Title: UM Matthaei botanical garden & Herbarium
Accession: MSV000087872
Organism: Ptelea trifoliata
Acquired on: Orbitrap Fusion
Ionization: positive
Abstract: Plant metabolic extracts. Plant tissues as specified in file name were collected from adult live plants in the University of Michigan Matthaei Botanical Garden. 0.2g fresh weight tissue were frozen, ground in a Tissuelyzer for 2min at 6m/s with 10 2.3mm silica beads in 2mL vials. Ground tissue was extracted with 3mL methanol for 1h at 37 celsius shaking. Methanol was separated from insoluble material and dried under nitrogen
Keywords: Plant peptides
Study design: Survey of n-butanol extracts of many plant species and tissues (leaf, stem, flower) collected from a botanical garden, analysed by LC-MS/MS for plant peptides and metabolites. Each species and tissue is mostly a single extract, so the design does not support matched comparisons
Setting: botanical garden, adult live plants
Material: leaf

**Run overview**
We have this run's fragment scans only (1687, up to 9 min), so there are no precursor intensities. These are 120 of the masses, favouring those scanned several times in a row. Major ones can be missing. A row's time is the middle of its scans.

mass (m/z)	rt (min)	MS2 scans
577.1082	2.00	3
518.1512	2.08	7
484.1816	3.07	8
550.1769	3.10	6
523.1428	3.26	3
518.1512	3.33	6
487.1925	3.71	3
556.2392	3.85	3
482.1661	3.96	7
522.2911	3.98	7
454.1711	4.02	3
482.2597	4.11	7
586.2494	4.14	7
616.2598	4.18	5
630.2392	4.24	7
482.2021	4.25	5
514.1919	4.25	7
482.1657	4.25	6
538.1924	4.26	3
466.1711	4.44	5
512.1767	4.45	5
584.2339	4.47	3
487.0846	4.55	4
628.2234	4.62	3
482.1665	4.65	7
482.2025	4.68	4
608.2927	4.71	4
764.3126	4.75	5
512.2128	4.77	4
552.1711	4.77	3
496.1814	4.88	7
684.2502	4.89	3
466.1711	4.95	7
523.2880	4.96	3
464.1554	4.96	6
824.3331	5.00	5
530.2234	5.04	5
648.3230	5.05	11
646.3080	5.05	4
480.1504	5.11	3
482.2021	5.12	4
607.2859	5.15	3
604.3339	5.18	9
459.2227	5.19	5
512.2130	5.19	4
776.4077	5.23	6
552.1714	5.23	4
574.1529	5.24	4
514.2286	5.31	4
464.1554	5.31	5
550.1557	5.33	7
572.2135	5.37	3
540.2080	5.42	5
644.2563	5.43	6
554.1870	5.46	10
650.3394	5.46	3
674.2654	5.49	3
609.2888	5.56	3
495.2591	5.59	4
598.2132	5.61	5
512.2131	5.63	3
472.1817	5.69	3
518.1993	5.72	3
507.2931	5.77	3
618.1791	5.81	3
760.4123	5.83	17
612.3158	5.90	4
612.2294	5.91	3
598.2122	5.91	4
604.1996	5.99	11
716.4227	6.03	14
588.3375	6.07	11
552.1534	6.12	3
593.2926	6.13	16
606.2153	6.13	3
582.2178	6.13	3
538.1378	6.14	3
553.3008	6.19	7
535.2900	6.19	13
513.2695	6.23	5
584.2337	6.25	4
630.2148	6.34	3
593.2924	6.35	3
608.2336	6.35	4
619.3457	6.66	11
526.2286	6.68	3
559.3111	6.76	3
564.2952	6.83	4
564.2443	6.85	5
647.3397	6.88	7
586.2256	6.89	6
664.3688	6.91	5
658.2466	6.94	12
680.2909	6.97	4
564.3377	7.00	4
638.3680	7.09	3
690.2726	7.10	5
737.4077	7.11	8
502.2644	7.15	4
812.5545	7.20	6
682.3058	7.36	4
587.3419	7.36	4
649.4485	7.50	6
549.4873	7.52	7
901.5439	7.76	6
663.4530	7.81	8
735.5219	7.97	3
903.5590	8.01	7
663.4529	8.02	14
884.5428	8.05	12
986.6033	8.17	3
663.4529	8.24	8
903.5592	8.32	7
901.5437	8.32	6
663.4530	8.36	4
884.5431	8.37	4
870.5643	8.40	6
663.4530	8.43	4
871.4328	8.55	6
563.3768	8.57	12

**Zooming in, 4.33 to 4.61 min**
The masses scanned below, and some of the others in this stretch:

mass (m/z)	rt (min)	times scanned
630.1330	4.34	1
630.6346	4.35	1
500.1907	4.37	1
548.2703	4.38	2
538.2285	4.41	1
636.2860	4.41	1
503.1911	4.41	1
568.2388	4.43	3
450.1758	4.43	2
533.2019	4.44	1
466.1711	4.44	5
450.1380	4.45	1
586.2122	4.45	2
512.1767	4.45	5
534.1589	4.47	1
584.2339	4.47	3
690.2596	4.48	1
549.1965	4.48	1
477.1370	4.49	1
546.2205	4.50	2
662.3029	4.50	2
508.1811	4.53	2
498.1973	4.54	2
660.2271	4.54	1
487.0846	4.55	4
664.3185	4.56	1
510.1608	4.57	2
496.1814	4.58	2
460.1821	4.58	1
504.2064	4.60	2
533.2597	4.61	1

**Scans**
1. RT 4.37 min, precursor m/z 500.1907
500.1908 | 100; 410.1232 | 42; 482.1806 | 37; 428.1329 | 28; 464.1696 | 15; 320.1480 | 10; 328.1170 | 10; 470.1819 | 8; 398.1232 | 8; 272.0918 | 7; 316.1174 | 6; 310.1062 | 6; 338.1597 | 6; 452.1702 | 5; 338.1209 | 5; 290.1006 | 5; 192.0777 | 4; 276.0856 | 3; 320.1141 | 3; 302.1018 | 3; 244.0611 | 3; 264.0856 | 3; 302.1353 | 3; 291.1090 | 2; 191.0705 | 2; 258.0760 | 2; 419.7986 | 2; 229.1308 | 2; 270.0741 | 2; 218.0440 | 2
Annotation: Precursor loses H2O to 482.1806, CH2O to 470.1819, 2 H2O to 464.1696. Candidate ion formulas, none certain: C26H30NO9+ 0.87. Assuming C26H30NO9+: peaks explained: 482.1806 C26H28NO8+, 470.1819 C25H28NO8+, 464.1696 C26H26NO7+, 452.1702 C25H26NO7+, 428.1329 C22H22NO8+, 410.1232 C22H20NO7+, 398.1232 C21H20NO7+, 338.1597 C17H24NO6+, 328.1170 C18H18NO5+, 320.1480 C17H22NO5+, 320.1141 C16H18NO6+, 316.1174 C17H18NO5+, 310.1062 C18H16NO4+, 302.1018 C16H16NO5+, 291.1090 C12H19O8+, 276.0856 C14H14NO5+, 272.0918 C15H14NO4+, 264.0856 C13H14NO5+, 258.0760 C14H12NO4+, 244.0611 C13H10NO4+, 218.0440 C11H8NO4+, 191.0705 C11H11O3+. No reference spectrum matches.

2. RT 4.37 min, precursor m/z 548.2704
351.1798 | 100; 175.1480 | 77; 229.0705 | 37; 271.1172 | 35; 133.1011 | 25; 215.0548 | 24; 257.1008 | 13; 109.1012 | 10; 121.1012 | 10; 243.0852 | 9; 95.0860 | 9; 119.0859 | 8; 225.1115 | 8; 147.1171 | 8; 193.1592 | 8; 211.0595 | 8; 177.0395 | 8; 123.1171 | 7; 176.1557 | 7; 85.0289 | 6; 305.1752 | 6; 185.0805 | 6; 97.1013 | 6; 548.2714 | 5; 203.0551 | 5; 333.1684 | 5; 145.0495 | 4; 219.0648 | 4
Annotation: Likely formula C25H38O12 ([M+NH4]+, ion C25H42NO12+).
Assigned peaks: 85.0289: C4H5O2+; 95.0860: C7H11+; 97.1013: C7H13+; 109.1012: C8H13+; 119.0859: C9H11+; 121.1012: C9H13+; 123.1171: C9H15+; 133.1011: C10H13+; 145.0495: C6H9O4+; 147.1171: C11H15+; 175.1480: C13H19+; 177.0395: C6H9O6+; 185.0805: C9H13O4+; 193.1592: C13H21O+; 203.0551: C8H11O6+; 211.0595: C10H11O5+; 215.0548: C9H11O6+; 219.0648: C12H11O4+; 225.1115: C12H17O4+; 229.0705: C10H13O6+; 271.1172: C13H19O6+; 305.1752: C18H25O4+; 351.1798: C19H27O6+; 548.2714: precursor

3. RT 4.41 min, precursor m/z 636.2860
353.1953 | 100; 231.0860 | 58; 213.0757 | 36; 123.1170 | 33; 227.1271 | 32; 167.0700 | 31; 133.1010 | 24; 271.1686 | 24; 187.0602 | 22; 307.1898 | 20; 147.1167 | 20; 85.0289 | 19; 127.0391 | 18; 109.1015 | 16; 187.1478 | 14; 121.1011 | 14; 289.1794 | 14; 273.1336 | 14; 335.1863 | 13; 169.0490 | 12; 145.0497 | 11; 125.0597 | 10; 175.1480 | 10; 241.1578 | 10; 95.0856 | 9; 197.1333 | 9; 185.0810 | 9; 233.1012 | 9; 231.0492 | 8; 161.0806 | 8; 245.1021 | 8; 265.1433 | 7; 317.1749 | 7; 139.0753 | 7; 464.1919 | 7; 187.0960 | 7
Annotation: Candidate ion formulas, none certain: C28H46NO15+ 0.88. The first would be C28H42O15 as [M+NH4]+. Assuming C28H46NO15+: assigned ions: 353.1953 C19H29O6+, 335.1863 C19H27O5+, 317.1749 C19H25O4+, 307.1898 C18H27O4+, 289.1794 C18H25O3+, 273.1336 C13H21O6+, 271.1686 C18H23O2+, 265.1433 C15H21O4+, 245.1021 C11H17O6+, 241.1578 C17H21O+, 233.1012 C10H17O6+, 231.0860 C10H15O6+, 231.0492 C9H11O7+, 227.1271 C12H19O4+, 213.0757 C10H13O5+, 197.1333 C15H17+, 187.1478 C14H19+, 187.0960 C9H15O4+, 187.0602 C8H11O5+, 185.0810 C9H13O4+, 175.1480 C13H19+, 169.0490 C8H9O4+, 167.0700 C9H11O3+, 161.0806 C7H13O4+, 147.1167 C11H15+, 145.0497 C6H9O4+, 139.0753 C8H11O2+, 133.1010 C10H13+, 127.0391 C6H7O3+, 125.0597 C7H9O2+, 123.1170 C9H15+, 121.1011 C9H13+, 109.1015 C8H13+, 95.0856 C7H11+, 85.0289 C4H5O2+. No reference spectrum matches.

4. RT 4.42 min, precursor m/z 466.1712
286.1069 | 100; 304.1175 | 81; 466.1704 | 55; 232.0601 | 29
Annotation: Likely formula C22H27NO10 ([M+H]+, ion C22H28NO10+).
Candidates for C22H27NO10 [M+H]+, with the chance of each: 0.13 C=C(C)C(Cc1c(O)nc2c3c(ccc2c1OC)OCO3)OC1OC(CO)C(O)C(O)C1O (in silico); 0.87 none of these
Assigned peaks: 232.0601: C12H10NO4+; 286.1069: C16H16NO4+; 304.1175: C16H18NO5+; 466.1704: precursor

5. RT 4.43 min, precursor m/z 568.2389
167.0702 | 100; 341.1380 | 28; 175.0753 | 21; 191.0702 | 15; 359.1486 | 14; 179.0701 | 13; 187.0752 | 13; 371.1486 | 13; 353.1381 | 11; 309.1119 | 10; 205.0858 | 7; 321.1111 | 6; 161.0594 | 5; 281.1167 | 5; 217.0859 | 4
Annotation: [M+NH4]+ of C27H34O12; a weak lead is Scorzonoside, COc1cc(C2Oc3c(OC)cc(C=CCO)cc3C2CO)cc(OC)c1OC1OC(CO)C(O)C(O)C1O or something close to it. Class: 2-arylbenzofuran flavonoids.
Candidates for C27H34O12 [M+NH4]+, with the chance of each: 0.13 Scorzonoside, COc1cc(C2Oc3c(OC)cc(C=CCO)cc3C2CO)cc(OC)c1OC1OC(CO)C(O)C(O)C1O; 0.04 COc1cc(C2Oc3c(OC)cc(C=CCO)cc3C2COC2OC(CO)C(O)C(O)C2O)cc(OC)c1O; 0.83 none of these
Assigned peaks: 161.0594: C10H9O2+; 167.0702: C9H11O3+; 175.0753: C11H11O2+; 179.0701: C10H11O3+; 187.0752: C12H11O2+; 191.0702: C11H11O3+; 205.0858: C12H13O3+; 217.0859: C13H13O3+; 281.1167: C18H17O3+; 309.1119: C19H17O4+; 341.1380: C20H21O5+; 359.1486: C20H23O6+; 371.1486: C21H23O6+

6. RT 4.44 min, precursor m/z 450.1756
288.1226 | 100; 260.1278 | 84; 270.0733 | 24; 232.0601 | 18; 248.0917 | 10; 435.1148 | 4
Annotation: Best ion formula, uncertain: C22H28NO9+.
Assigned peaks: 232.0601: C12H10NO4+; 248.0917: C13H14NO4+; 260.1278: C15H18NO3+; 270.0733: C12H14O7+•; 288.1226: C16H18NO4+

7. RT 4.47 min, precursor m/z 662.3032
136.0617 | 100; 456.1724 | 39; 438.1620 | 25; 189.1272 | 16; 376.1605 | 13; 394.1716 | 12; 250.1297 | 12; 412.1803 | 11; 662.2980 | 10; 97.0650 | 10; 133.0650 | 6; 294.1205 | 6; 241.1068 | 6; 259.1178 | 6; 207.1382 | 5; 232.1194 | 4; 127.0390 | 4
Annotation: Best ion formula, uncertain: C30H48NO15+. A better scan would help confirm this.
Assigned peaks: 97.0650: C6H9O+; 127.0390: C6H7O3+; 133.0650: C9H9O+; 189.1272: C13H17O+; 207.1382: C13H19O2+; 232.1194: C10H18NO5+; 241.1068: C12H17O5+; 250.1297: C10H20NO6+; 259.1178: C12H19O6+; 376.1605: C16H26NO9+; 394.1716: C16H28NO10+; 412.1803: C16H30NO11+; 438.1620: C17H28NO12+; 456.1724: C17H30NO13+; 662.2980: precursor

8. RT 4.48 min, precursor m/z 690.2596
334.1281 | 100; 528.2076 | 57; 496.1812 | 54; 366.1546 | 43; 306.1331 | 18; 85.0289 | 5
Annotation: Level 4: C30H44NO17+.
Assigned peaks: 85.0289: C4H5O2+; 306.1331: C16H20NO5+; 334.1281: C17H20NO6+; 366.1546: C18H24NO7+; 496.1812: C23H30NO11+; 528.2076: C24H34NO12+

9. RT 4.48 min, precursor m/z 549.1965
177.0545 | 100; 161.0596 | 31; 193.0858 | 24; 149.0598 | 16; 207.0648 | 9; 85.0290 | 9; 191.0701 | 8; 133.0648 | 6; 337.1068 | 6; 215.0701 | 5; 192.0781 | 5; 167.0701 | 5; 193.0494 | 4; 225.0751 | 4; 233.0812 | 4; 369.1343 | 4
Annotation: The ion is C27H33O12+.
Assigned peaks: 85.0290: C4H5O2+; 133.0648: C9H9O+; 149.0598: C9H9O2+; 161.0596: C10H9O2+; 167.0701: C9H11O3+; 177.0545: C10H9O3+; 191.0701: C11H11O3+; 193.0494: C10H9O4+; 193.0858: C11H13O3+; 207.0648: C11H11O4+; 215.0701: C13H11O3+; 225.0751: C11H13O5+; 233.0812: C13H13O4+; 337.1068: C20H17O5+; 369.1343: C21H21O6+

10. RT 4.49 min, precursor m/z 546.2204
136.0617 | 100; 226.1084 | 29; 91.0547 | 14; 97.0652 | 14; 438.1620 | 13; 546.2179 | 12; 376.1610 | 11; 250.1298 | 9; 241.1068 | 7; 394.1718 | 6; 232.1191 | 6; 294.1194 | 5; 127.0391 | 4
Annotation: Best ion formula, uncertain: C24H36NO13+. A better scan would help confirm this.

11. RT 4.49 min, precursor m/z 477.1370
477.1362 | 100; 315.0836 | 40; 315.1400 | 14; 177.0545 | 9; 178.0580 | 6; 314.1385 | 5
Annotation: Best ion formula, uncertain: C21H26NaO11+.
Candidates for C21H26O11 [M+Na]+, with the chance of each: 0.08 CCC1=CC2(C=CC3C(C(=O)OC)=COC(OC4OC(CO)C(O)C(O)C4O)C32)OC1=O; 0.06 Monnieriside B, CC(=CCc1c(OC2OC(CO)C(O)C(O)C2O)cc2oc(CO)cc(=O)c2c1O)CO; 0.04 CCCCOc1ccc2c(OC3OC(CO)C(O)C(O)C3O)c(OC(C)=O)c(=O)oc2c1; 0.82 none of these
Assigned peaks: 177.0545: C10H9O3+; 315.0836: C15H16NaO6+; 477.1362: precursor

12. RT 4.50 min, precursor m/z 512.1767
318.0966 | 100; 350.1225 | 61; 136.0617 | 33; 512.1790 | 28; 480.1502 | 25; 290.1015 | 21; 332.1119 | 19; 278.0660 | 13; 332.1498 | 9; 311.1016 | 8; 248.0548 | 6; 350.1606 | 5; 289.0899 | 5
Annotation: Likely formula C23H29NO12 ([M+H]+, ion C23H30NO12+).
Assigned peaks: 248.0548: C12H10NO5+; 278.0660: C13H12NO6+; 290.1015: C15H16NO5+; 318.0966: C16H16NO6+; 332.1119: C17H18NO6+; 332.1498: C18H22NO5+; 350.1225: C17H20NO7+; 350.1606: C18H24NO6+; 480.1502: C22H26NO11+ (loss of CH4O); 512.1790: precursor

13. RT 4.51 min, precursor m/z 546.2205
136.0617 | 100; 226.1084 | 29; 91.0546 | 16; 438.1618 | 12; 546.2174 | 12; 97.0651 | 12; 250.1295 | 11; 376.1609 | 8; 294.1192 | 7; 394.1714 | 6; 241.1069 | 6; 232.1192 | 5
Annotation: Small ions: 97.0651 C6H9O+, 91.0546 C7H7+. Formula: undetermined. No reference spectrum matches.

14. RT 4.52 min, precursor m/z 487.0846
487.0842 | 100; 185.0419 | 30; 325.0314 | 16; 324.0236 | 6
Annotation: [M+Na]+ of C21H20O12; a weak lead is Hyperoside, O=c1c(OC2OC(CO)C(O)C(O)C2O)c(-c2ccc(O)c(O)c2)oc2cc(O)cc(O)c12 or something close to it.
Assigned peaks: 185.0419: C6H10NaO5+; 324.0236: C15H9NaO7+•; 325.0314: C15H10NaO7+; 487.0842: precursor

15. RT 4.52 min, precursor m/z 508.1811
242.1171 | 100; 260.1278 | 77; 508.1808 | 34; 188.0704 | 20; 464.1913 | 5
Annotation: Likely formula C24H29NO11 ([M+H]+, ion C24H30NO11+). Class: Quinolines and derivatives.
Candidates for C24H29NO11 [M+H]+, with the chance of each: 0.09 COc1c2c(nc3ccccc13)OC(C(C)(C)OC1OC(COC(=O)CC(=O)O)C(O)C(O)C1O)C2 (in silico); 0.06 COc1c2c(nc3ccccc13)OC(C)(C)C(OC1OC(COC(=O)CC(=O)O)C(O)C(O)C1O)C2 (in silico); 0.85 none of these
Assigned peaks: 188.0704: C11H10NO2+; 242.1171: C15H16NO2+; 260.1278: C15H18NO3+; 464.1913: C23H30NO9+ (loss of CO2); 508.1808: precursor

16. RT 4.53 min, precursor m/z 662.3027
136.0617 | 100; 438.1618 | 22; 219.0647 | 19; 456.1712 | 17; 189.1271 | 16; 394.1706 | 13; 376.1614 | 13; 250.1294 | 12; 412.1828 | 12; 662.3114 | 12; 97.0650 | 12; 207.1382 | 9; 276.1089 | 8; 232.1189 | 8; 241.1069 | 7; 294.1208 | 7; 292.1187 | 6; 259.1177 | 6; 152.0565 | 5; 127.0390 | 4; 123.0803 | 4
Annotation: Best ion formula, uncertain: C30H48NO15+. A better scan would help confirm this.
Assigned peaks: 97.0650: C6H9O+; 123.0803: C8H11O+; 127.0390: C6H7O3+; 152.0565: C4H10NO5+; 189.1271: C13H17O+; 207.1382: C13H19O2+; 219.0647: C12H11O4+; 232.1189: C10H18NO5+; 241.1069: C12H17O5+; 250.1294: C10H20NO6+; 259.1177: C12H19O6+; 276.1089: C11H18NO7+; 292.1187: C15H18NO5+; 376.1614: C16H26NO9+; 394.1706: C16H28NO10+; 412.1828: C16H30NO11+; 438.1618: C17H28NO12+; 456.1712: C17H30NO13+

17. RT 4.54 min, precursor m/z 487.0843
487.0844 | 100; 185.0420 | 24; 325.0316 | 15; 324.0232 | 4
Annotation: [M+Na]+ of C21H20O12; a weak lead is Hyperoside, O=c1c(OC2OC(CO)C(O)C(O)C2O)c(-c2ccc(O)c(O)c2)oc2cc(O)cc(O)c12 or something close to it.
Assigned peaks: 185.0420: C6H10NaO5+; 324.0232: C15H9NaO7+•; 325.0316: C15H10NaO7+; 487.0844: precursor

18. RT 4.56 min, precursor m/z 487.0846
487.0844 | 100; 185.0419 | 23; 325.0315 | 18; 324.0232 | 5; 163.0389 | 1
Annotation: [M+Na]+ of C21H20O12; a weak lead is Hyperoside, O=c1c(OC2OC(CO)C(O)C(O)C2O)c(-c2ccc(O)c(O)c2)oc2cc(O)cc(O)c12 or something close to it. Class: Flavonoids.
Assigned peaks: 163.0389: C9H7O3+; 185.0419: C6H10NaO5+; 324.0232: C15H9NaO7+•; 325.0315: C15H10NaO7+; 487.0844: precursor

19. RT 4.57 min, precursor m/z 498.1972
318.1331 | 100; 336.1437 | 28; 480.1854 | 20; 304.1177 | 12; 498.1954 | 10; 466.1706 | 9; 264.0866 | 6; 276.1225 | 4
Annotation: Likely formula C23H31NO11 ([M+H]+, ion C23H32NO11+).
Assigned peaks: 264.0866: C13H14NO5+; 276.1225: C15H18NO4+; 304.1177: C16H18NO5+; 318.1331: C17H20NO5+; 336.1437: C17H22NO6+; 466.1706: C22H28NO10+ (loss of CH4O); 480.1854: C23H30NO10+ (loss of H2O); 498.1954: precursor

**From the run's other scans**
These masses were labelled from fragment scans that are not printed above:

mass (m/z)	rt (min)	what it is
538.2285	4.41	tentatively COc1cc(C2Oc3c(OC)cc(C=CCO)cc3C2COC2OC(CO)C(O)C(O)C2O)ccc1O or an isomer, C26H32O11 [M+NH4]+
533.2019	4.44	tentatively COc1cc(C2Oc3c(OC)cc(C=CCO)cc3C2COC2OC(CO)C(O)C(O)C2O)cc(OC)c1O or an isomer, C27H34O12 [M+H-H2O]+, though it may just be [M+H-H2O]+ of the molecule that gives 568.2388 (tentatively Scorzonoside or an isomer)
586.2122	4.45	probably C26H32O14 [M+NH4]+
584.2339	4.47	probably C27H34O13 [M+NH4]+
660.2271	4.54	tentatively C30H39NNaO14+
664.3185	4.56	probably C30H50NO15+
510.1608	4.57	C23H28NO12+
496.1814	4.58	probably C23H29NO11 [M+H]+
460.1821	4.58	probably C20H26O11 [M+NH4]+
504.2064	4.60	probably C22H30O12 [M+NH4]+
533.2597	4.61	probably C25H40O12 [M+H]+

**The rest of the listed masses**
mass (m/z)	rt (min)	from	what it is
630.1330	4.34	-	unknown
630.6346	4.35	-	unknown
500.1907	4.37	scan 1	unknown
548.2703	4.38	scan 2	probably C25H38O12 [M+NH4]+
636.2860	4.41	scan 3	unknown
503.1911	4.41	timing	probably [M+H-H2O]+ of the molecule that gives 538.2285 (C26H32O11)
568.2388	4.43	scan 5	tentatively Scorzonoside or an isomer, C27H34O12 [M+NH4]+
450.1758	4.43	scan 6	tentatively C22H28NO9+
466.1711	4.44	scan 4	probably C22H27NO10 [M+H]+
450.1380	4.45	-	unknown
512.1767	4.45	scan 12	probably C23H29NO12 [M+H]+
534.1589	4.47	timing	probably [M+Na]+ of the molecule that gives 512.1767 (C23H29NO12)
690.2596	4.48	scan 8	C30H44NO17+
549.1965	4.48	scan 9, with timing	probably [M+H-H2O]+ of the molecule that gives 584.2339 (C27H34O13)
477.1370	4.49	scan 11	tentatively C21H26NaO11+
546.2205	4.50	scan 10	tentatively C24H36NO13+
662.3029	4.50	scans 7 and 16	tentatively C30H48NO15+
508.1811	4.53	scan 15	probably C24H29NO11 [M+H]+
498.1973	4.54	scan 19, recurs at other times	probably C23H31NO11 [M+H]+ (perhaps background, or a peak's tail)
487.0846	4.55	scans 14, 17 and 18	tentatively Hyperoside or an isomer, C21H20O12 [M+Na]+

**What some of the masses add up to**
- At 4.41 min, 2 masses probably come from one molecule, tentatively COc1cc(C2Oc3c(OC)cc(C=CCO)cc3C2COC2OC(CO)C(O)C(O)C2O)ccc1O or an isomer (C26H32O11): 538.2285 [M+NH4]+ and 503.1911 [M+H-H2O]+.
- At 4.45 min, 2 masses probably come from one molecule, C23H29NO12: 512.1767 [M+H]+ and 534.1589 [M+Na]+.
- At 4.47 min, 2 masses probably come from one molecule, C27H34O13: 584.2339 [M+NH4]+ and 549.1965 [M+H-H2O]+.